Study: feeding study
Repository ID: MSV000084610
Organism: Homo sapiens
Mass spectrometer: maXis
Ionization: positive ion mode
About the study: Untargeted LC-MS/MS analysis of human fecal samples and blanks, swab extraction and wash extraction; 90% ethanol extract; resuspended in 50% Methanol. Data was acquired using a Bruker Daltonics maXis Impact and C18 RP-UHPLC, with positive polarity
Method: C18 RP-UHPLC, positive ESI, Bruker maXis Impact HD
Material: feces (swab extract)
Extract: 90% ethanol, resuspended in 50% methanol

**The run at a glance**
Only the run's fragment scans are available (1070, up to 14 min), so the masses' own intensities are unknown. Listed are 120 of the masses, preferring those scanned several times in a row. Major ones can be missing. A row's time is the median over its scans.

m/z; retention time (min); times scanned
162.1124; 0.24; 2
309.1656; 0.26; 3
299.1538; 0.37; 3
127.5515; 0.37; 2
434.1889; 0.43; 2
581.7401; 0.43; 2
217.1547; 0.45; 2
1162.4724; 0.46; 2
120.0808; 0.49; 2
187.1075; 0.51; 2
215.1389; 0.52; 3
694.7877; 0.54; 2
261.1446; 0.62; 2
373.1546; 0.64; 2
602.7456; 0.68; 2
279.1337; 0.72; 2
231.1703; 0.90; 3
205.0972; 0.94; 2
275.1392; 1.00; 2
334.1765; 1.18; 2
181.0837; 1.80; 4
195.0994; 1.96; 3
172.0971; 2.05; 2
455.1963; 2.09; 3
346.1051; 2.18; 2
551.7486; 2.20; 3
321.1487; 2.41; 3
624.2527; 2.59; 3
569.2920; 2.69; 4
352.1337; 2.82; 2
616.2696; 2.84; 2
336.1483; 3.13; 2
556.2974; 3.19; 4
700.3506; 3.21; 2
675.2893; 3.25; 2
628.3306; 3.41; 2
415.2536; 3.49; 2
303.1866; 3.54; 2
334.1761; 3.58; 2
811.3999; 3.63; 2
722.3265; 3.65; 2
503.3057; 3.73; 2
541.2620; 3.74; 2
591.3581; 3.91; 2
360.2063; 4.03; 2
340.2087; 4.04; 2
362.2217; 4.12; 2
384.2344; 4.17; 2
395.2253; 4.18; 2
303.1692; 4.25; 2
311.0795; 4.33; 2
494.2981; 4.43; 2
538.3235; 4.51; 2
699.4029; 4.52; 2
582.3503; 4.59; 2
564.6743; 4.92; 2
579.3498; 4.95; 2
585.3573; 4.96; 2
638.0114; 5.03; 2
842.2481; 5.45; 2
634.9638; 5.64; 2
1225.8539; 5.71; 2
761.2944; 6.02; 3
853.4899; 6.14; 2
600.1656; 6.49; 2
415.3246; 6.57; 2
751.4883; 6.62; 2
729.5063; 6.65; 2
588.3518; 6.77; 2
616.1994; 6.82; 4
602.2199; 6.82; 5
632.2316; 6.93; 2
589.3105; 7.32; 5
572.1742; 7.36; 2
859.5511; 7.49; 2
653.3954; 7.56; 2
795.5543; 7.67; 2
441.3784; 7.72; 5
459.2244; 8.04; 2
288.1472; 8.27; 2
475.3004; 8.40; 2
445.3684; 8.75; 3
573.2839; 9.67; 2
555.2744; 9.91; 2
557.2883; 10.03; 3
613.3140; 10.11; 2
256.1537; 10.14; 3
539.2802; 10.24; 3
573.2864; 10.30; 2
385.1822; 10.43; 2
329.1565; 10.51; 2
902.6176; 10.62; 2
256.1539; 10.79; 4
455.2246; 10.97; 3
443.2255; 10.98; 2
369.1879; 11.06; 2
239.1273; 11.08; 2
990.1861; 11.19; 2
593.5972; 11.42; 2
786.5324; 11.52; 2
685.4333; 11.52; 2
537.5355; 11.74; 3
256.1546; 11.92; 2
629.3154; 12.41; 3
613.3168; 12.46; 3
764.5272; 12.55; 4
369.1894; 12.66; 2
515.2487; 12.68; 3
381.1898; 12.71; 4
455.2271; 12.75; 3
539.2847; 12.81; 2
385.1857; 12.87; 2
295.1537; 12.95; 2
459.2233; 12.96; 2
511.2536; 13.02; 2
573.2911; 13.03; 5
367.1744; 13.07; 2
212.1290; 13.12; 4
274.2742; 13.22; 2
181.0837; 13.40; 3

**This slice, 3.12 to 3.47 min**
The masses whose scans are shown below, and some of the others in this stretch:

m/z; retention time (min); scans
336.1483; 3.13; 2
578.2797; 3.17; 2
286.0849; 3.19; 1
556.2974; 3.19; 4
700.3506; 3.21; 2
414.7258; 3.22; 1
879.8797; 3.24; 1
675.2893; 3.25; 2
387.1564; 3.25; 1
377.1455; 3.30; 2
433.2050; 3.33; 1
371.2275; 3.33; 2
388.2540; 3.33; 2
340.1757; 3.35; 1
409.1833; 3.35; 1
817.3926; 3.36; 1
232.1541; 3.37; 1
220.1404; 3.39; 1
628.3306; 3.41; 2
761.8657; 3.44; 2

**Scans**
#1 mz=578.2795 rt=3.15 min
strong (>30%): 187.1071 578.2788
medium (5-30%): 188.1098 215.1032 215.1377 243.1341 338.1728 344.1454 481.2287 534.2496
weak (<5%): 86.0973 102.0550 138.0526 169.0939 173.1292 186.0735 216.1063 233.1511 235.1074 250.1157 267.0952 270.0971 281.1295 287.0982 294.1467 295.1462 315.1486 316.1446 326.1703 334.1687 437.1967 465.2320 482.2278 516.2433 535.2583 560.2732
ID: Ion C25H41N5NaO9+, likely [M+Na]+ of C25H41N5O9; structure open. Another ion of the same compound would help confirm this.
Fragment ions:
  m/z 86.0973 C5H12N+
  m/z 102.0550 C4H8NO2+
  m/z 138.0526 C5H9NNaO2+
  m/z 186.0735 C6H13NNaO4+
  m/z 187.1071 C8H15N2O3+
  m/z 233.1511 C13H22NaO2+
  m/z 235.1074 C12H15N2O3+
  m/z 243.1341 C11H19N2O4+
  m/z 267.0952 C10H16N2NaO5+
  m/z 287.0982 C10H15N4O6+
  m/z 294.1467 C17H21NNaO2+
  m/z 315.1486 C21H19N2O+
  m/z 316.1446 C20H18N3O+
  m/z 334.1687 C10H25N5NaO6+
  m/z 437.1967 C24H27N3O5+•
  m/z 465.2320 C20H34N4NaO7+
  m/z 578.2788 C25H41N5NaO9+ (precursor)

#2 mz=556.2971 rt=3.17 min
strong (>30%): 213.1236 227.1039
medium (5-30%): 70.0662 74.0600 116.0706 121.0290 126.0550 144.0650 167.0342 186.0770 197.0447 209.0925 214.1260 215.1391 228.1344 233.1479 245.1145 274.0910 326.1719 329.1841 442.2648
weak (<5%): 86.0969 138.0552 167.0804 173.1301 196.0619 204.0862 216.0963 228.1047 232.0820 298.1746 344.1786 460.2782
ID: Comes out with scan 1, and the two masses fit one molecule, C25H41N5O9, as [M+Na]+ there and [M+H]+ here. The ion is then C25H42N5O9+.
Fragment ions:
  m/z 74.0600 C3H8NO+
  m/z 116.0706 C5H10NO2+
  m/z 121.0290 C7H5O2+
  m/z 126.0550 C6H8NO2+
  m/z 144.0650 C6H10NO3+
  m/z 167.0342 C8H7O4+
  m/z 196.0619 C10H6N5+
  m/z 197.0447 C9H9O5+
  m/z 209.0925 C10H13N2O3+
  m/z 213.1236 C10H17N2O3+
  m/z 215.1391 C10H19N2O3+
  m/z 228.1344 C10H18N3O3+
  m/z 326.1719 C15H24N3O5+
  m/z 442.2648 C20H36N5O6+
Candidates for C25H41N5O9 [M+H]+, with the chance of each:
  CC(=O)NC(C(=O)NC(C(=O)NC(C(=O)N1CCCC1C(=O)N1CCCC1C(=O)O)C(C)C)C(C)O)C(C)O (in silico), p=0.21
  none of these, p=0.79

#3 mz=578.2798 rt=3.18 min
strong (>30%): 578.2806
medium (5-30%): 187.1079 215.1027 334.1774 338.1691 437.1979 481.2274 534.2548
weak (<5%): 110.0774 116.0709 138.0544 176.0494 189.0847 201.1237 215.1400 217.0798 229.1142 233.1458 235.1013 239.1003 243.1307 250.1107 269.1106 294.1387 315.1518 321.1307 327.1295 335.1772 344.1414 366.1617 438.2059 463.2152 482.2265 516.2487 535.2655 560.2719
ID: Ion C25H41N5NaO9+, likely [M+Na]+ of C25H41N5O9; structure open. Another ion of the same compound would help confirm this.
Fragment ions:
  m/z 116.0709 C5H10NO2+
  m/z 138.0544 C7H8NO2+
  m/z 187.1079 C8H15N2O3+
  m/z 189.0847 C5H14N2NaO4+
  m/z 201.1237 C9H17N2O3+
  m/z 215.1027 C9H15N2O4+
  m/z 217.0798 C6H14N2NaO5+
  m/z 229.1142 C5H17N4O6+
  m/z 235.1013 C5H16N4NaO5+
  m/z 239.1003 C9H16N2NaO4+
  m/z 294.1387 C7H21N5NaO6+
  m/z 327.1295 C13H19N4O6+
  m/z 338.1691 C14H25N3NaO5+
  m/z 463.2152 C20H32N4NaO7+
  m/z 560.2719 C25H39N5NaO8+
  m/z 578.2806 C25H41N5NaO9+ (precursor)

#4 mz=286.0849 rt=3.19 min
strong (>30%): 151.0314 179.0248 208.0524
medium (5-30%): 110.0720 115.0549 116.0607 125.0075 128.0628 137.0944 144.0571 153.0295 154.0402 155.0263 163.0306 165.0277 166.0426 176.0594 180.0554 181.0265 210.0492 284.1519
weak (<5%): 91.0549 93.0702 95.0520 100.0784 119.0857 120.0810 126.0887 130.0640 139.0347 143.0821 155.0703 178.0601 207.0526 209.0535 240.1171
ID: Small ions: 153.0295 C6H5N2O3+, 115.0549 C9H7+.

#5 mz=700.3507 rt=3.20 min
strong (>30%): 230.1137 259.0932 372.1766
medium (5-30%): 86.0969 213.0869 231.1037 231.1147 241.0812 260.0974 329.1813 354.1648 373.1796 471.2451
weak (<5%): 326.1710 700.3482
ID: [M+H]+ of C30H49N7O12; a weak lead is CCC(C)C(NC(=O)C(CCC(=O)O)NC(=O)C(N)CCC(=O)O)C(=O)NC(C(=O)N1CCCC1C(=O)NC(CC(N)=O)C(=O)O)C(C)C or something close to it.
Fragment ions:
  m/z 86.0969 C5H12N+
  m/z 213.0869 C9H13N2O4+
  m/z 230.1137 C9H16N3O4+
  m/z 241.0812 C10H13N2O5+
  m/z 700.3482 C30H50N7O12+ (precursor)
Candidates for C30H49N7O12 [M+H]+, with the chance of each:
  CCC(C)C(NC(=O)C(CCC(=O)O)NC(=O)C(N)CCC(=O)O)C(=O)NC(C(=O)N1CCCC1C(=O)NC(CC(N)=O)C(=O)O)C(C)C, p=0.33
  none of these, p=0.67

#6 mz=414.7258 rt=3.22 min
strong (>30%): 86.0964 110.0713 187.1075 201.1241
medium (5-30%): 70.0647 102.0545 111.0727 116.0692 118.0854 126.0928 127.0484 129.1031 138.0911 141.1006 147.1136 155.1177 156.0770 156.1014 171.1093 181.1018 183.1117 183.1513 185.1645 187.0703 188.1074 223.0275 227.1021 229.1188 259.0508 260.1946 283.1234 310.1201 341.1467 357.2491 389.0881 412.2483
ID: Small ions: 129.1031 C6H13N2O+, 110.0713 C5H8N3+, 102.0545 C4H8NO2+, 86.0964 C5H12N+, 70.0647 C4H8N+.

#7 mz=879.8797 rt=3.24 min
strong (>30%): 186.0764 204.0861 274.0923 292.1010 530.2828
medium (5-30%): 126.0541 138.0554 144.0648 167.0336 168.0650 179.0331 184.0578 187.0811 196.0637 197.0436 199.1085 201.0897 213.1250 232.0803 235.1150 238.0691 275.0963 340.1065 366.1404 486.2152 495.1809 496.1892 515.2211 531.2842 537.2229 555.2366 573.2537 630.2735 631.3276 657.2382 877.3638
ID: Small ions: 144.0648 C6H10NO3+, 138.0554 C7H8NO2+.

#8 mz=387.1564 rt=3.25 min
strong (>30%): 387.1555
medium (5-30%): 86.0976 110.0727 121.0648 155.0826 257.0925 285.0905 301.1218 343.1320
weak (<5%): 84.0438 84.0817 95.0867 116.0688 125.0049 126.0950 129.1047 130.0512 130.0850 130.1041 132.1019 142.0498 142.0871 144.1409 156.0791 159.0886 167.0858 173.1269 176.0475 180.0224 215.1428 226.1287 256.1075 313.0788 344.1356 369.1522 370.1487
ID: Small ions: 142.0871 C7H12NO2+, 142.0498 C6H8NO3+, 132.1019 C6H14NO2+, 121.0648 C8H9O+, 84.0438 C4H6NO+.

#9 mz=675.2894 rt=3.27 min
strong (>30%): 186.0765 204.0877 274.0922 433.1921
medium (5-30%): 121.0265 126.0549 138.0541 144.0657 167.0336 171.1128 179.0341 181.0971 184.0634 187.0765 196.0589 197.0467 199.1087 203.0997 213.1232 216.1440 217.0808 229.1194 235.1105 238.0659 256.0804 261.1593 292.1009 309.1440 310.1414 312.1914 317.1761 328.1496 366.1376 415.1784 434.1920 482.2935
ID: Small ions: 171.1128 C8H15N2O2+, 144.0657 C6H10NO3+.

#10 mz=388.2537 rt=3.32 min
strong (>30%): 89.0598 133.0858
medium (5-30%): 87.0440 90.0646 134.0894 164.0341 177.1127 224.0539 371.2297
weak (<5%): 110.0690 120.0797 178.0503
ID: Octaethylene glycol, OCCOCCOCCOCCOCCOCCOCCOCCO; C16H34O9, [M+NH4]+. No standard was run.
Fragment ions:
  m/z 87.0440 C4H7O2+
  m/z 89.0598 C4H9O2+
  m/z 133.0858 C6H13O3+
  m/z 177.1127 C8H17O4+
Candidates for C16H34O9 [M+NH4]+, with the chance of each:
  Octaethylene glycol, OCCOCCOCCOCCOCCOCCOCCOCCO, p=0.90
  none of these, p=0.10

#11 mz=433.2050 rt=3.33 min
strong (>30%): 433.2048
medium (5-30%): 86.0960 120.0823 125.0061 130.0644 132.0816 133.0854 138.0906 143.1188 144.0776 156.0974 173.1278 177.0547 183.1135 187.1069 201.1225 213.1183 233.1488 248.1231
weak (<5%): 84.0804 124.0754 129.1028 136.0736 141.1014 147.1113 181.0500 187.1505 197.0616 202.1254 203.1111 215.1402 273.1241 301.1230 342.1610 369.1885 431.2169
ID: Precursor loses CH2O2 + H2O to 369.1885. Small ions: 130.0644 C9H8N+, 129.1028 C6H13N2O+, 86.0960 C5H12N+, 84.0804 C5H10N+.

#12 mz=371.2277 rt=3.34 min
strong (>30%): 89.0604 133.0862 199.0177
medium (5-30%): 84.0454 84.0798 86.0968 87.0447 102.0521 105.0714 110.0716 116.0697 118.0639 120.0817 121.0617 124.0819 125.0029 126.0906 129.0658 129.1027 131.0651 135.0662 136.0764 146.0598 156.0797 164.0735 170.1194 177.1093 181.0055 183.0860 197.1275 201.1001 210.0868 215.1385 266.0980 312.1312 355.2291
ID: Elutes with scan 10, and together they fit one molecule, C16H34O9, as [M+NH4]+ there and [M+H]+ here. Without that clue: Small ions: 136.0764 C8H10NO+, 133.0862 C6H13O3+, 129.1027 C6H13N2O+, 129.0658 C5H9N2O2+, 89.0604 C4H9O2+, 87.0447 C4H7O2+, 86.0968 C5H12N+.

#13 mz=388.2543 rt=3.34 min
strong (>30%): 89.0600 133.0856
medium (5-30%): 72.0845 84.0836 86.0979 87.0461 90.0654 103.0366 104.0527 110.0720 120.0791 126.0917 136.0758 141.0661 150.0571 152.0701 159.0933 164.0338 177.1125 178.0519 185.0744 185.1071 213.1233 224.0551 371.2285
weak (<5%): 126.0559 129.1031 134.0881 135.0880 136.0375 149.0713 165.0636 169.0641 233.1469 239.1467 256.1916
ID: [M+NH4]+ of C16H34O9, probably Octaethylene glycol, OCCOCCOCCOCCOCCOCCOCCOCCO.
Fragment ions:
  m/z 89.0600 C4H9O2+
  m/z 133.0856 C6H13O3+
  m/z 152.0701 C8H10NO2+
  m/z 169.0641 C12H9O+
  m/z 177.1125 C8H17O4+
  m/z 256.1916 C14H26NO3+
  m/z 371.2285 C16H35O9+
Candidates for C16H34O9 [M+NH4]+, with the chance of each:
  Octaethylene glycol, OCCOCCOCCOCCOCCOCCOCCOCCO, p=0.81
  none of these, p=0.19

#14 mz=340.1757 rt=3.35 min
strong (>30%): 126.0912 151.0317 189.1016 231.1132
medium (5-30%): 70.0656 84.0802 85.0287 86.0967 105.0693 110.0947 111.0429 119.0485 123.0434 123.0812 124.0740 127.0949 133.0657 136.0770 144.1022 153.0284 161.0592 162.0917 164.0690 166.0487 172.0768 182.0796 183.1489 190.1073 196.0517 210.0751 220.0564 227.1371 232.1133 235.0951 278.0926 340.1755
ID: Small ions: 144.1022 C7H14NO2+, 123.0812 C8H11O+, 105.0693 C8H9+, 86.0967 C5H12N+, 85.0287 C4H5O2+, 84.0802 C5H10N+, 70.0656 C4H8N+.

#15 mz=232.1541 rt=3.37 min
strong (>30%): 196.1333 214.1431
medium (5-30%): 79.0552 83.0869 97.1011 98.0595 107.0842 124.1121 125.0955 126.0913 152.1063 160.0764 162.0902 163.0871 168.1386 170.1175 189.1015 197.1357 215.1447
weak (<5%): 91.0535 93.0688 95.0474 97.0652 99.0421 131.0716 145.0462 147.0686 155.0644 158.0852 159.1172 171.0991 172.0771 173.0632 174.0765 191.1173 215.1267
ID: The ion is C11H22NO4+.
Fragment ions:
  m/z 79.0552 C6H7+
  m/z 97.1011 C7H13+
  m/z 98.0595 C5H8NO+
  m/z 124.1121 C8H14N+
  m/z 125.0955 C8H13O+
  m/z 126.0913 C7H12NO+
  m/z 152.1063 C9H14NO+
  m/z 168.1386 C10H18NO+
  m/z 170.1175 C9H16NO2+
  m/z 174.0765 C7H12NO4+
  m/z 196.1333 C11H18NO2+
  m/z 214.1431 C11H20NO3+

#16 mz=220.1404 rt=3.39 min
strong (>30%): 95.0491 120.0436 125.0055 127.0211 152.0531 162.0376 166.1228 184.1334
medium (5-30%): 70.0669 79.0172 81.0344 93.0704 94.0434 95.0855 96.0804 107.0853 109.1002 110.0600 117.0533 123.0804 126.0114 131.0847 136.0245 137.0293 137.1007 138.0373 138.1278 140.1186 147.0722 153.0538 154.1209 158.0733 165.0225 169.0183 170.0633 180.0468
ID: Small ions: 166.1228 C10H16NO+, 138.1278 C9H16N+, 110.0600 C6H8NO+, 107.0853 C8H11+, 96.0804 C6H10N+, 95.0855 C7H11+, 95.0491 C6H7O+.

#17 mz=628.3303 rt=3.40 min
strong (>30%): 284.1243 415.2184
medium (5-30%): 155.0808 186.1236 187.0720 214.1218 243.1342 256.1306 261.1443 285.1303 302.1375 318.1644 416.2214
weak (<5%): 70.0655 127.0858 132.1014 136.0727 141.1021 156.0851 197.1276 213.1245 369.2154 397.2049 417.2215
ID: Ion C27H46N7O10+, likely [M+H]+ of C27H45N7O10; structure open.
Fragment ions:
  m/z 141.1021 C7H13N2O+
  m/z 155.0808 C7H11N2O2+
  m/z 186.1236 C8H16N3O2+
  m/z 197.1276 C10H17N2O2+
  m/z 214.1218 C14H16NO+
  m/z 256.1306 C12H14N7+
  m/z 261.1443 C11H21N2O5+
  m/z 415.2184 C18H31N4O7+
Candidates for C27H45N7O10 [M+H]+, with the chance of each:
  CCC(C)C(NC(=O)C(CCC(=O)O)NC(=O)CNC(=O)C1CCCN1C(=O)C(NC(=O)C(N)CC(N)=O)C(C)C)C(=O)O (in silico), p=0.08
  CC(C)CC(NC(=O)C(CCC(=O)O)NC(=O)CNC(=O)C1CCCN1C(=O)C(NC(=O)C(N)CC(N)=O)C(C)C)C(=O)O (in silico), p=0.03
  none of these, p=0.89

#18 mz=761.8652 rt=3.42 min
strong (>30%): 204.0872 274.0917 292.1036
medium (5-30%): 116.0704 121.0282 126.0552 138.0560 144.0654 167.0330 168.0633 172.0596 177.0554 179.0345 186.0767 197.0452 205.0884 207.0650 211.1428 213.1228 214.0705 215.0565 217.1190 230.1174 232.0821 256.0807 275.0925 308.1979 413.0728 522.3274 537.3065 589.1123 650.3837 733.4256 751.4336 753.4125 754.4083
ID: Small ions: 144.0654 C6H10NO3+, 126.0552 C6H8NO2+, 116.0704 C5H10NO2+.

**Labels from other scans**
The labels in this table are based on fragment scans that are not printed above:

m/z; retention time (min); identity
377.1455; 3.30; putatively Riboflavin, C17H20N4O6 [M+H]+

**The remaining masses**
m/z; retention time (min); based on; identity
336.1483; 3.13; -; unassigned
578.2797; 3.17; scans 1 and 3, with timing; probably [M+Na]+ of the molecule that gives 556.2974 (C25H41N5O9)
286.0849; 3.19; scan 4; unassigned
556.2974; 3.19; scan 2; probably C25H41N5O9 [M+H]+
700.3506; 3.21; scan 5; tentatively CCC(C)C(NC(=O)C(CCC(=O)O)NC(=O)C(N)CCC(=O)O)C(=O)NC(C(=O)N1CCCC1C(=O)NC(CC(N)=O)C(=O)O)C(C)C or an isomer, C30H49N7O12 [M+H]+
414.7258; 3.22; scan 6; unassigned
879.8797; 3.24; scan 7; unassigned
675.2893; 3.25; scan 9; unassigned
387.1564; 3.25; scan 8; unassigned
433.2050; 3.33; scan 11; unassigned
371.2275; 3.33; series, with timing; probably [M+H]+ of the molecule that gives 388.2540 (Octaethylene glycol), usually a lab contaminant
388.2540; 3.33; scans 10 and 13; Octaethylene glycol, C16H34O9 [M+NH4]+, usually a lab contaminant
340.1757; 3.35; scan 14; unassigned
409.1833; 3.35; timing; probably [M+K]+ of the molecule that gives 388.2540 (Octaethylene glycol), usually a lab contaminant
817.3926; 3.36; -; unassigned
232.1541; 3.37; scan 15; C11H22NO4+
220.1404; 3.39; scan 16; unassigned
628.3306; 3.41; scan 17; probably C27H45N7O10 [M+H]+
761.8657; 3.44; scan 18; unassigned

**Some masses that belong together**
- At 3.19 min, 2 masses probably come from one molecule, C25H41N5O9: 556.2974 [M+H]+ and 578.2797 [M+Na]+.
- At 3.33 min, 3 masses probably come from one molecule, Octaethylene glycol (C16H34O9), usually a lab contaminant: 388.2540 [M+NH4]+, 371.2275 [M+H]+ and 409.1833 [M+K]+.